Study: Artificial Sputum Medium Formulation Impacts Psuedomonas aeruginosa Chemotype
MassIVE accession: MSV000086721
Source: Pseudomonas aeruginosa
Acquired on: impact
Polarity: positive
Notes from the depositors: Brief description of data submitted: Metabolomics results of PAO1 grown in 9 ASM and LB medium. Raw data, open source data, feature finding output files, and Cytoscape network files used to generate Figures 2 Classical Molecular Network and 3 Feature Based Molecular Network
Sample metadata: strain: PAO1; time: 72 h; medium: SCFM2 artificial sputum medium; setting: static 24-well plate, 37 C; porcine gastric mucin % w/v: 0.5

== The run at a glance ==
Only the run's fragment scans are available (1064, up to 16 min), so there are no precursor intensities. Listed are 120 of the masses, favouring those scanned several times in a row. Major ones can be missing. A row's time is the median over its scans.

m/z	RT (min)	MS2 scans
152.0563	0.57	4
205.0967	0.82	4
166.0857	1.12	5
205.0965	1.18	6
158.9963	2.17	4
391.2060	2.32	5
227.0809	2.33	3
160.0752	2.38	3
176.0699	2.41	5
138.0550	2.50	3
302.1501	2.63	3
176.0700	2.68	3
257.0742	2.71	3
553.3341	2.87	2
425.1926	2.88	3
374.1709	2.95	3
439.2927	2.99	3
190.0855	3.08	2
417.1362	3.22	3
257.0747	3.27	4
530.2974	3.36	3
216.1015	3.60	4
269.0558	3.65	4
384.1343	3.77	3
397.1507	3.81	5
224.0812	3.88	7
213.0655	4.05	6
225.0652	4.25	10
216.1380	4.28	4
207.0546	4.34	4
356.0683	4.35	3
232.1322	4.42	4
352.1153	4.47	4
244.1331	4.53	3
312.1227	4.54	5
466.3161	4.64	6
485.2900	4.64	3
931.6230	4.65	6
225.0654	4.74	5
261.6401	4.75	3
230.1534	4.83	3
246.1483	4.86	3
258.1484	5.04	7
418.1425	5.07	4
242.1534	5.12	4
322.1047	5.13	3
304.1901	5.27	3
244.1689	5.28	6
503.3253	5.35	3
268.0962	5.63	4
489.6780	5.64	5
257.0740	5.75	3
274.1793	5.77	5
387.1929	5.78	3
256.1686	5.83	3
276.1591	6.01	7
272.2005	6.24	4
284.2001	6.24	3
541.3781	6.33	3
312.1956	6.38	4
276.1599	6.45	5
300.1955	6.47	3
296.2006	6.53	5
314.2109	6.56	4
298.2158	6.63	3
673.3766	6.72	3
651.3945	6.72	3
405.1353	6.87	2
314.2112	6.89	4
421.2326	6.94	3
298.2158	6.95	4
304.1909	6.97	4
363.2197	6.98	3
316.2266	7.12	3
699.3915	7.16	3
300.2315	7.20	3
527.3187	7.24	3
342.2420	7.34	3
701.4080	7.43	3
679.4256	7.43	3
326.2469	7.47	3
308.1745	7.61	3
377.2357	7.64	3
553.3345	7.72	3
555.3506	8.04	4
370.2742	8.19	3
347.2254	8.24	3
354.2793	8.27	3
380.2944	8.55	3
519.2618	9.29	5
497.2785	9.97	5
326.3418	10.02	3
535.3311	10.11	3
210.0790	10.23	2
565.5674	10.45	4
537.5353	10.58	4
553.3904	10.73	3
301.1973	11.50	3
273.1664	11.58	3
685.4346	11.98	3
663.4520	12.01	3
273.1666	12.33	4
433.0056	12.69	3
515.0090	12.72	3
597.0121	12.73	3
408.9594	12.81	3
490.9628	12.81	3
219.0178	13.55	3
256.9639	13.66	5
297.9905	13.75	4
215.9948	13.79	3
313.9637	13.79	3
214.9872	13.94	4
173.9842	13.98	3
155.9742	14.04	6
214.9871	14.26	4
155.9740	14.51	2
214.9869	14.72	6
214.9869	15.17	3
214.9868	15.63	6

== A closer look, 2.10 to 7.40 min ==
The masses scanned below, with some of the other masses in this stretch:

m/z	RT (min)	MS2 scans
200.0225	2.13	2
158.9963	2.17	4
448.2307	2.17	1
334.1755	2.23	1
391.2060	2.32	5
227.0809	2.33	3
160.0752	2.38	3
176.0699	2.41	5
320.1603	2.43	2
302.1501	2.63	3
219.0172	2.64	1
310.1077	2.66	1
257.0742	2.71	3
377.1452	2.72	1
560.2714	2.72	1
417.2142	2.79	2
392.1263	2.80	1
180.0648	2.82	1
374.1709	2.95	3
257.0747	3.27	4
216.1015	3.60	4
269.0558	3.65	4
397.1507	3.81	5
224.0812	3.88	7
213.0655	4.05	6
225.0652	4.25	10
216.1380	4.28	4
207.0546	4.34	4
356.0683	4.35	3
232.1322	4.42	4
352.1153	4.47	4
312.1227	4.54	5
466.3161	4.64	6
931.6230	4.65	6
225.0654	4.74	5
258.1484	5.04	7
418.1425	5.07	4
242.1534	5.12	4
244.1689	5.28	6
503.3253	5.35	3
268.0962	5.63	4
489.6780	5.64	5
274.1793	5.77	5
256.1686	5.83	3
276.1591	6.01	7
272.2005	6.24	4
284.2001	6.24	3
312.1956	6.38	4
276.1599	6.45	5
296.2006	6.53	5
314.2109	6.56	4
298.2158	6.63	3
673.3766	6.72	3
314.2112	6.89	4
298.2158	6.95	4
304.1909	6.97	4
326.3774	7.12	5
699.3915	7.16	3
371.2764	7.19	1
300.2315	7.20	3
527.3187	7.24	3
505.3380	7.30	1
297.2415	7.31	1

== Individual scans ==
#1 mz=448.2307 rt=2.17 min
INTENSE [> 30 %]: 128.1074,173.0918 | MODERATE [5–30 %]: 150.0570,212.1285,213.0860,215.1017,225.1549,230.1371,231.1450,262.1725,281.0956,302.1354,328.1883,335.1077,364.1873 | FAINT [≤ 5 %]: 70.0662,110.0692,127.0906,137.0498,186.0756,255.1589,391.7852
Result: Fragments with one fitting formula: 173.0918 C7H13N2O3+, 128.1074 C7H14NO+. No formula scored well. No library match.

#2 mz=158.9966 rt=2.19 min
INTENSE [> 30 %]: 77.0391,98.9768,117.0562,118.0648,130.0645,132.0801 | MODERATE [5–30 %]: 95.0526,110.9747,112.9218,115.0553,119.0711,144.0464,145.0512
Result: Probably not a sample metabolite as such: iron adduct ion, FeC2H7N4O+. This scan alone may not settle the call. Confidence 0.74.

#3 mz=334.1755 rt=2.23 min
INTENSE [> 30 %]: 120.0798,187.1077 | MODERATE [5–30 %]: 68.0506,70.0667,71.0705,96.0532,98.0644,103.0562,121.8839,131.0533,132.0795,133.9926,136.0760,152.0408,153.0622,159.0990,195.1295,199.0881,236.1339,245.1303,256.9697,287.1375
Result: Likely formula C17H23N3O4 ([M+H]+, ion C17H24N3O4+).

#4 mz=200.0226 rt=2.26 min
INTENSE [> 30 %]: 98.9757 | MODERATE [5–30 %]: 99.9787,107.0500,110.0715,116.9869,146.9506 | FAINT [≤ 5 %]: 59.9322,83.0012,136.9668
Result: Reads as inorganic or metal-containing ion. Confidence 0.80.

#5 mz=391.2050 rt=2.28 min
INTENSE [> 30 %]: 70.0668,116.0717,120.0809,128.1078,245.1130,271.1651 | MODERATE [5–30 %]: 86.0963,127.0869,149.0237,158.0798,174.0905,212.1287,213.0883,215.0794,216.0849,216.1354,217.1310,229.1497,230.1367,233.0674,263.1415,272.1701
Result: Likely formula C17H30N2O8 ([M+H]+, ion C17H31N2O8+). Confidence 0.88. Class: Carboxylic acids and derivatives. This scan alone may not settle the call.
Assigned peaks:
- 271.1651 C13H23N2O4+
- 245.1130 C10H17N2O5+
- 215.0794 C9H13NO5+•
- 213.0883 C9H13N2O4+
- 212.1287 C11H18NO3+
- 174.0905 C11H12NO+
- 149.0237 C8H5O3+
- 128.1078 C7H14NO+
- 127.0869 C6H11N2O+
- 120.0809 C8H10N+
- 86.0963 C5H12N+

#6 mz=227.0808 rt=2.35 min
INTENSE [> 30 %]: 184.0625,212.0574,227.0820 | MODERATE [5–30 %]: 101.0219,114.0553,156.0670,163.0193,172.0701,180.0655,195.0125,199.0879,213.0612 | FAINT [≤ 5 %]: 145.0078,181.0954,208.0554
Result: Likely formula C13H10N2O2 ([M+H]+, ion C13H11N2O2+). This scan alone may not settle the call. Confidence 0.73.
Chance of each structure for C13H10N2O2 [M+H]+:
- 7% 6-Methoxyphenazin-1-ol, COc1cccc2nc3c(O)cccc3nc12
- 4% C[n+]1c2cc(O)ccc2nc2c([O-])cccc21 (in silico)
- 89% not listed
Assigned peaks:
- 227.0820 C13H11N2O2+ precursor
- 212.0574 C12H8N2O2+•
- 184.0625 C11H8N2O+•

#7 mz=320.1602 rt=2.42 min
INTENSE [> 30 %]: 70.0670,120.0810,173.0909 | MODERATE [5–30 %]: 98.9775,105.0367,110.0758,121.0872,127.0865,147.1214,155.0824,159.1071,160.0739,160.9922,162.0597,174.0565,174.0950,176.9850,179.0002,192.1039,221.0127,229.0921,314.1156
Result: Best ion formula, uncertain: C16H22N3O4+.

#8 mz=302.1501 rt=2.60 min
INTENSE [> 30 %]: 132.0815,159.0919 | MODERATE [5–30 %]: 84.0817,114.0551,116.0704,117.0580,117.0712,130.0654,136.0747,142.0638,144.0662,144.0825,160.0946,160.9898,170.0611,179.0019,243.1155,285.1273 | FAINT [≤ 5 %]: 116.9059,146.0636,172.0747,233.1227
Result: Likely trp-pro, NC(Cc1c[nH]c2ccccc12)C(=O)N1CCCC1C(=O)O or a close isomer (C16H19N3O3, [M+H]+). Confidence 0.80. Class: Carboxylic acids and derivatives.
Assigned peaks:
- 172.0747 C11H10NO+
- 170.0611 C11H8NO+
- 159.0919 C10H11N2+
- 144.0662 C6H10NO3+
- 132.0815 C9H10N+
- 130.0654 C9H8N+
- 116.0704 C5H10NO2+
- 114.0551 C5H8NO2+
- 84.0817 C5H10N+

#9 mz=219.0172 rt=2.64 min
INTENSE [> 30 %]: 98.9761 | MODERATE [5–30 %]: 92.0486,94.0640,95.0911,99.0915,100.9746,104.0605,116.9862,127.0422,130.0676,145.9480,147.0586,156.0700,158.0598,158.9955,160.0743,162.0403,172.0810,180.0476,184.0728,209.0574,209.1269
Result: Reads as inorganic or metal-containing ion. This scan alone may not settle the call. Confidence 0.78.

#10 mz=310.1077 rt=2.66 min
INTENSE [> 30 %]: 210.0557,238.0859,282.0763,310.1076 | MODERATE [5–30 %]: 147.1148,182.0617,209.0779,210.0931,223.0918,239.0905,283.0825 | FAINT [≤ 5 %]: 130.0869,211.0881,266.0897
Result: Likely formula C18H15NO4 ([M+H]+, ion C18H16NO4+). This scan alone may not settle the call. Confidence 0.75.
Assigned peaks:
- 310.1076 C18H16NO4+ precursor
- 282.0763 C16H12NO4+ (C2H4 lost)
- 238.0859 C15H12NO2+ (C3H4O2 lost)
- 210.0557 C13H8NO2+

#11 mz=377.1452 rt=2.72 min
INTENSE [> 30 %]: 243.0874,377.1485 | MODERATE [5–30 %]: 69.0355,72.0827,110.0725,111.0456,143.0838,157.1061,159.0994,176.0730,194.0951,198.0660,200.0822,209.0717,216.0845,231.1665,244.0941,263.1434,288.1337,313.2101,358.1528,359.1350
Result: Tentatively Riboflavin, Cc1cc2nc3c(=O)[nH]c(=O)nc-3n(CC(O)C(O)C(O)CO)c2cc1C (C17H20N4O6, [M+H]+). Confidence 0.58.
Chance of each structure for C17H20N4O6 [M+H]+:
- 58% Riboflavin, Cc1cc2nc3c(=O)[nH]c(=O)nc-3n(CC(O)C(O)C(O)CO)c2cc1C
- 6% Cc1ccc2c(nc3c(=O)[nH]c(=O)nc-3n2CC(O)C(O)C(O)CO)c1C
- 36% not listed
Assigned peaks:
- 377.1485 C17H21N4O6+ precursor
- 359.1350 C17H19N4O5+ (H2O lost)
- 288.1337 C15H18N3O3+ (C2H3NO3 lost)
- 216.0845 C7H12N4O4+•
- 209.0717 C13H9N2O+
- 200.0822 C11H10N3O+
- 198.0660 C11H8N3O+

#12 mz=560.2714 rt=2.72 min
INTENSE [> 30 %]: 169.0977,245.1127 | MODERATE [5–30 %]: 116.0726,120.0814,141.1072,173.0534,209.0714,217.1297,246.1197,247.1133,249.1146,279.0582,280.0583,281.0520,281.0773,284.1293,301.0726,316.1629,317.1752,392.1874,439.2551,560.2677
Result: Best ion formula, uncertain: C27H38N5O8+. Confidence 0.56.
Chance of each structure for C27H37N5O8 [M+H]+:
- 34% CC(N)C(=O)N1CCCC1C(=O)NC(Cc1ccccc1)C(=O)N1CCCC1C(=O)NC(CCC(=O)O)C(=O)O
- 66% not listed
Assigned peaks:
- 560.2677 C27H38N5O8+ precursor
- 439.2551 C21H35N4O6+
- 392.1874 C24H26NO4+
- 284.1293 C17H18NO3+
- 281.0773 C12H13N2O6+
- 281.0520 C10H9N4O6+
- 279.0582 C7H11N4O8+
- 249.1146 C15H13N4+
- 247.1133 C18H15O+
- 246.1197 C8H16N5O4+
- 245.1127 C10H17N2O5+
- 217.1297 C8H17N4O3+
- 209.0714 C13H9N2O+
- 169.0977 C8H13N2O2+
- 120.0814 C8H10N+

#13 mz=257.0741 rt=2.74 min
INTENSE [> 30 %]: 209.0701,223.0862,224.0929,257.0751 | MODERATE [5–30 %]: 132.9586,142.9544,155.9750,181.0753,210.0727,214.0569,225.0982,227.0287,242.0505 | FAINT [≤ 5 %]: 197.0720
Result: Best ion formula, uncertain: C14H13N2OS+. The call may need more than this one scan. Confidence 0.65.
Assigned peaks:
- 257.0751 C14H13N2OS+ precursor
- 242.0505 C13H10N2OS+•
- 227.0287 C12H7N2OS+ (C2H6 lost)
- 223.0862 C14H11N2O+ (H2S lost)
- 209.0701 C13H9N2O+ (CH4S lost)
- 197.0720 C12H9N2O+ (C2H4S lost)
- 181.0753 C12H9N2+ (C2H4OS lost)

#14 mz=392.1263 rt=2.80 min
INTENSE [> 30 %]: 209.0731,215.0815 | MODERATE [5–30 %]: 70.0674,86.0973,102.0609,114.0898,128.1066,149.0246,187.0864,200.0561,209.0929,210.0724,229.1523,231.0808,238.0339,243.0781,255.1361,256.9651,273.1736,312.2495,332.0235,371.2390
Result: Best ion formula, uncertain: C18H22N3O5S+. Confidence 0.54.
Assigned peaks:
- 243.0781 C16H9N3+•
- 215.0815 C12H11N2O2+
- 209.0929 C10H13N2O3+
- 209.0731 C10H13N2OS+
- 200.0561 C8H10NO5+
- 187.0864 C11H11N2O+
- 128.1066 C7H14NO+
- 86.0973 C5H12N+

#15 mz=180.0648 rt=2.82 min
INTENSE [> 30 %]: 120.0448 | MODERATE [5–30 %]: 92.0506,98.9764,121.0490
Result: Best ion formula, uncertain: C9H10NO3+. This ion alone may not settle the call. Confidence 0.88.
Assigned peaks:
- 120.0448 C7H6NO+ (C2H4O2 lost)

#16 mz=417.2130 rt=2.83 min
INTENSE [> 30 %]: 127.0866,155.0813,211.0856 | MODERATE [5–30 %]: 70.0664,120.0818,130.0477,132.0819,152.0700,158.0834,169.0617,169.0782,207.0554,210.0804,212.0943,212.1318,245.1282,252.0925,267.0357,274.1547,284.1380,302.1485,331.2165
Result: Best ion formula, uncertain: C21H29N4O5+. Confidence 0.56.
Chance of each structure for C21H28N4O5 [M+H]+:
- 11% NCC(=O)N1CCCC1C(=O)NC(Cc1ccccc1)C(=O)N1CCCC1C(=O)O (in silico)
- 3% NC(Cc1ccccc1)C(=O)N1CCCC1C(=O)NCC(=O)N1CCCC1C(=O)O
- 86% not listed
Assigned peaks:
- 302.1485 C16H20N3O3+
- 284.1380 C16H18N3O2+
- 274.1547 C15H20N3O2+
- 245.1282 C14H17N2O2+
- 212.0943 C13H12N2O+•
- 211.0856 C13H11N2O+
- 207.0554 C13H7N2O+
- 169.0617 C7H9N2O3+
- 155.0813 C7H11N2O2+
- 152.0700 C8H10NO2+
- 127.0866 C6H11N2O+
- 120.0818 C8H10N+

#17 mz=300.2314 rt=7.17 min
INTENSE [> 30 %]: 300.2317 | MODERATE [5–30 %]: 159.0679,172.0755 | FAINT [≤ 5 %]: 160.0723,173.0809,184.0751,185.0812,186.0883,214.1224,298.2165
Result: [M+H]+ of C20H29NO; a weak lead is 2-Undecyl-4(1H)-quinolinone, CCCCCCCCCCCc1cc(=O)c2ccccc2[nH]1 or something close to it. Confidence 0.68. Class: Quinolines and derivatives.
Assigned peaks:
- 300.2317 C20H30NO+ precursor
- 214.1224 C14H16NO+ (C6H14 lost)
- 172.0755 C11H10NO+
- 159.0679 C10H9NO+•

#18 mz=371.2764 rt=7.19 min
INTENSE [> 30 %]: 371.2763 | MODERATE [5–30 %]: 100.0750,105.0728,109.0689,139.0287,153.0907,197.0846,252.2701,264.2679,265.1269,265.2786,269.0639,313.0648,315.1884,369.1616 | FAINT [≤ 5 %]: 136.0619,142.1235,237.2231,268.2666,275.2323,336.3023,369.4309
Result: Best ion formula, uncertain: C19H40NaO5+. This ion alone may not settle the call.

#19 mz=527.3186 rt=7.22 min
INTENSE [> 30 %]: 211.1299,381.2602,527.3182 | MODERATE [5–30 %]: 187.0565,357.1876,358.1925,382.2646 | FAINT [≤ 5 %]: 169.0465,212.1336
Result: Likely Rha-C10-C10, CCCCCCCC(CC(=O)O)OC(=O)CC(CCCCCCC)OC1OC(C)C(O)C(O)C1O or a close isomer (C26H48O9, [M+Na]+). Confidence 0.81.
Assigned peaks:
- 527.3182 C26H48NaO9+ precursor
- 381.2602 C20H38NaO5+
- 357.1876 C16H30NaO7+
- 211.1299 C10H20NaO3+
- 169.0465 C6H10NaO4+

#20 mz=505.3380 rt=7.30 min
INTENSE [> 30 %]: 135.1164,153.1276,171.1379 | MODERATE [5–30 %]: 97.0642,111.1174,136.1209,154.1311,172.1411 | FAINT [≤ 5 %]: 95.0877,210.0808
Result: Elutes with scan 19, and the two masses fit one molecule, C26H48O9, as [M+Na]+ there and [M+H]+ here. Level 2: Rha-C10-C10 | C26H48O9 | [M+H]+ | C1(O)C(O)C(C)OC(OC(CCCCCCC)CC(=O)OC(CCCCCCC)CC(=O)O)C1O No standard was run, so an isomer is possible.
Assigned peaks:
- 171.1379 C10H19O2+
- 153.1276 C10H17O+
- 135.1164 C10H15+
- 111.1174 C8H15+
- 97.0642 C6H9O+

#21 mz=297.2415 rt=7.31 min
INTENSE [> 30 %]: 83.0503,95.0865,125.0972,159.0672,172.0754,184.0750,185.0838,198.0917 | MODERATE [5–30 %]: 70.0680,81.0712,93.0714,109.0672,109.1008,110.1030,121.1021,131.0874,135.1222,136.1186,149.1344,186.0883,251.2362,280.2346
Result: Neutral losses: CH2O2 to 251.2362. Fragments with one fitting formula: 121.1021 C9H13+, 109.1008 C8H13+, 95.0865 C7H11+. No formula scored well. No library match.

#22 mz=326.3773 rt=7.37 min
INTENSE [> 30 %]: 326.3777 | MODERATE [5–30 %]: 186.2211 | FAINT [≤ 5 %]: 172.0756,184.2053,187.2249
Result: Likely Didecyl-dimethylammonium, CCCCCCCCCC[N+](C)(C)CCCCCCCCCC or a close isomer (C22H48N, [M]+). Confidence 0.81. Class: Organonitrogen compounds.
Assigned peaks:
- 326.3777 C22H48N+ precursor
- 186.2211 C12H28N+
- 184.2053 C12H26N+

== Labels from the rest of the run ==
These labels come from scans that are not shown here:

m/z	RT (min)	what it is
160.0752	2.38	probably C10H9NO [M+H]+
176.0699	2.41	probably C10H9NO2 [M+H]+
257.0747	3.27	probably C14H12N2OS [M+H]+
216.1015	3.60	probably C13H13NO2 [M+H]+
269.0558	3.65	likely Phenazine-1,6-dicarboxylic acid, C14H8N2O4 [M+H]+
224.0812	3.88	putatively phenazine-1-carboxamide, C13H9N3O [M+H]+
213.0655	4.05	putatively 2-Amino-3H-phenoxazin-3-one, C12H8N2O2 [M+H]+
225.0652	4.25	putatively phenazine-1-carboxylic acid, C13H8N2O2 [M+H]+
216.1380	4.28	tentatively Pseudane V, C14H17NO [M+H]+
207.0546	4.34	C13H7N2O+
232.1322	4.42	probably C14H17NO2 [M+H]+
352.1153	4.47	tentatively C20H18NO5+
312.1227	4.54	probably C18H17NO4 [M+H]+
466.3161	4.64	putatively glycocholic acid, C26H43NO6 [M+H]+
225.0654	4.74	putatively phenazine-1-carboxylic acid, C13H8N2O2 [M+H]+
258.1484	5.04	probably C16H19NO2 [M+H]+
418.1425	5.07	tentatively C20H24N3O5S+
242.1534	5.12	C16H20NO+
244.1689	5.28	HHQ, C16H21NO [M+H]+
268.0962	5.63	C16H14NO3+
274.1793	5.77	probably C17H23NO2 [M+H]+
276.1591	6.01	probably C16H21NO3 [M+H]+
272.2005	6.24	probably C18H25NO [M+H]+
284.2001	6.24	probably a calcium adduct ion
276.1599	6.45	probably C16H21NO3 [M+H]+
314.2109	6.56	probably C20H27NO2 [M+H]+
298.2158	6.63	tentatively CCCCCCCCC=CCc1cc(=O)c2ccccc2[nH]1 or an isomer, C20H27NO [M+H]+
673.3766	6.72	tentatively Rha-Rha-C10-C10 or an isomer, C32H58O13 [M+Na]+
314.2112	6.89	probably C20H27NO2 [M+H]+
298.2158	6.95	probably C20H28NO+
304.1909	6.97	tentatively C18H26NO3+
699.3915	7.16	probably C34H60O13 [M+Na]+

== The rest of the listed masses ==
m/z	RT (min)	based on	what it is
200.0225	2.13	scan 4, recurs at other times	probably an inorganic or metal-containing ion (perhaps background, or a peak's tail)
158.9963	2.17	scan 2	probably an iron adduct ion
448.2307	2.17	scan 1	unlabelled
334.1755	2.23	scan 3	probably C17H23N3O4 [M+H]+
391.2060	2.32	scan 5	probably C17H30N2O8 [M+H]+
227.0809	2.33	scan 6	probably C13H10N2O2 [M+H]+
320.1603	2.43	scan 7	tentatively C16H22N3O4+
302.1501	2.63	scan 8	likely trp-pro or an isomer, C16H19N3O3 [M+H]+
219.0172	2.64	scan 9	probably an inorganic or metal-containing ion
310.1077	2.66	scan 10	probably C18H15NO4 [M+H]+
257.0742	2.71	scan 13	tentatively C14H13N2OS+
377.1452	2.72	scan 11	tentatively Riboflavin, C17H20N4O6 [M+H]+
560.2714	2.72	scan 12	tentatively C27H38N5O8+
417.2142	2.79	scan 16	tentatively C21H29N4O5+
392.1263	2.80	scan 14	tentatively C18H22N3O5S+
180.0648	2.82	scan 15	tentatively C9H10NO3+
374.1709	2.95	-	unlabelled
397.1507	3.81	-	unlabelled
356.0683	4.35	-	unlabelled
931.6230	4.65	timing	probably [2M+H]+ of the molecule that gives 466.3161 (putatively glycocholic acid)
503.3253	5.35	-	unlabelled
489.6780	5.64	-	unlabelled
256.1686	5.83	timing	probably [M+H-H2O]+ of the molecule that gives 274.1793 (C17H23NO2)
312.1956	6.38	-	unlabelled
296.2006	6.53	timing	probably [M+H-H2O]+ of the molecule that gives 314.2109 (C20H27NO2)
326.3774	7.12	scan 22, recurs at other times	likely Didecyl-dimethylammonium or an isomer, C22H48N [M]+, usually a lab contaminant (perhaps background, or a peak's tail)
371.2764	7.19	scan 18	tentatively C19H40NaO5+
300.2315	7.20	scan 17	tentatively 2-Undecyl-4(1H)-quinolinone or an isomer, C20H29NO [M+H]+
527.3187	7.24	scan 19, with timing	probably [M+Na]+ of the molecule that gives 505.3380 (putatively Rha-C10-C10 or an isomer)
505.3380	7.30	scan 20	putatively Rha-C10-C10 or an isomer, C26H48O9 [M+H]+
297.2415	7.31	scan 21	unlabelled

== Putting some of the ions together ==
- At 4.64 min, 2 masses probably come from one molecule, putatively glycocholic acid (C26H43NO6): 466.3161 [M+H]+ and 931.6230 [2M+H]+.
- At 5.77 min, 2 masses probably come from one molecule, C17H23NO2: 274.1793 [M+H]+ and 256.1686 [M+H-H2O]+.
- At 6.56 min, 2 masses probably come from one molecule, C20H27NO2: 314.2109 [M+H]+ and 296.2006 [M+H-H2O]+.
- At 7.30 min, 2 masses probably come from one molecule, putatively Rha-C10-C10 or an isomer (C26H48O9): 505.3380 [M+H]+ and 527.3187 [M+Na]+.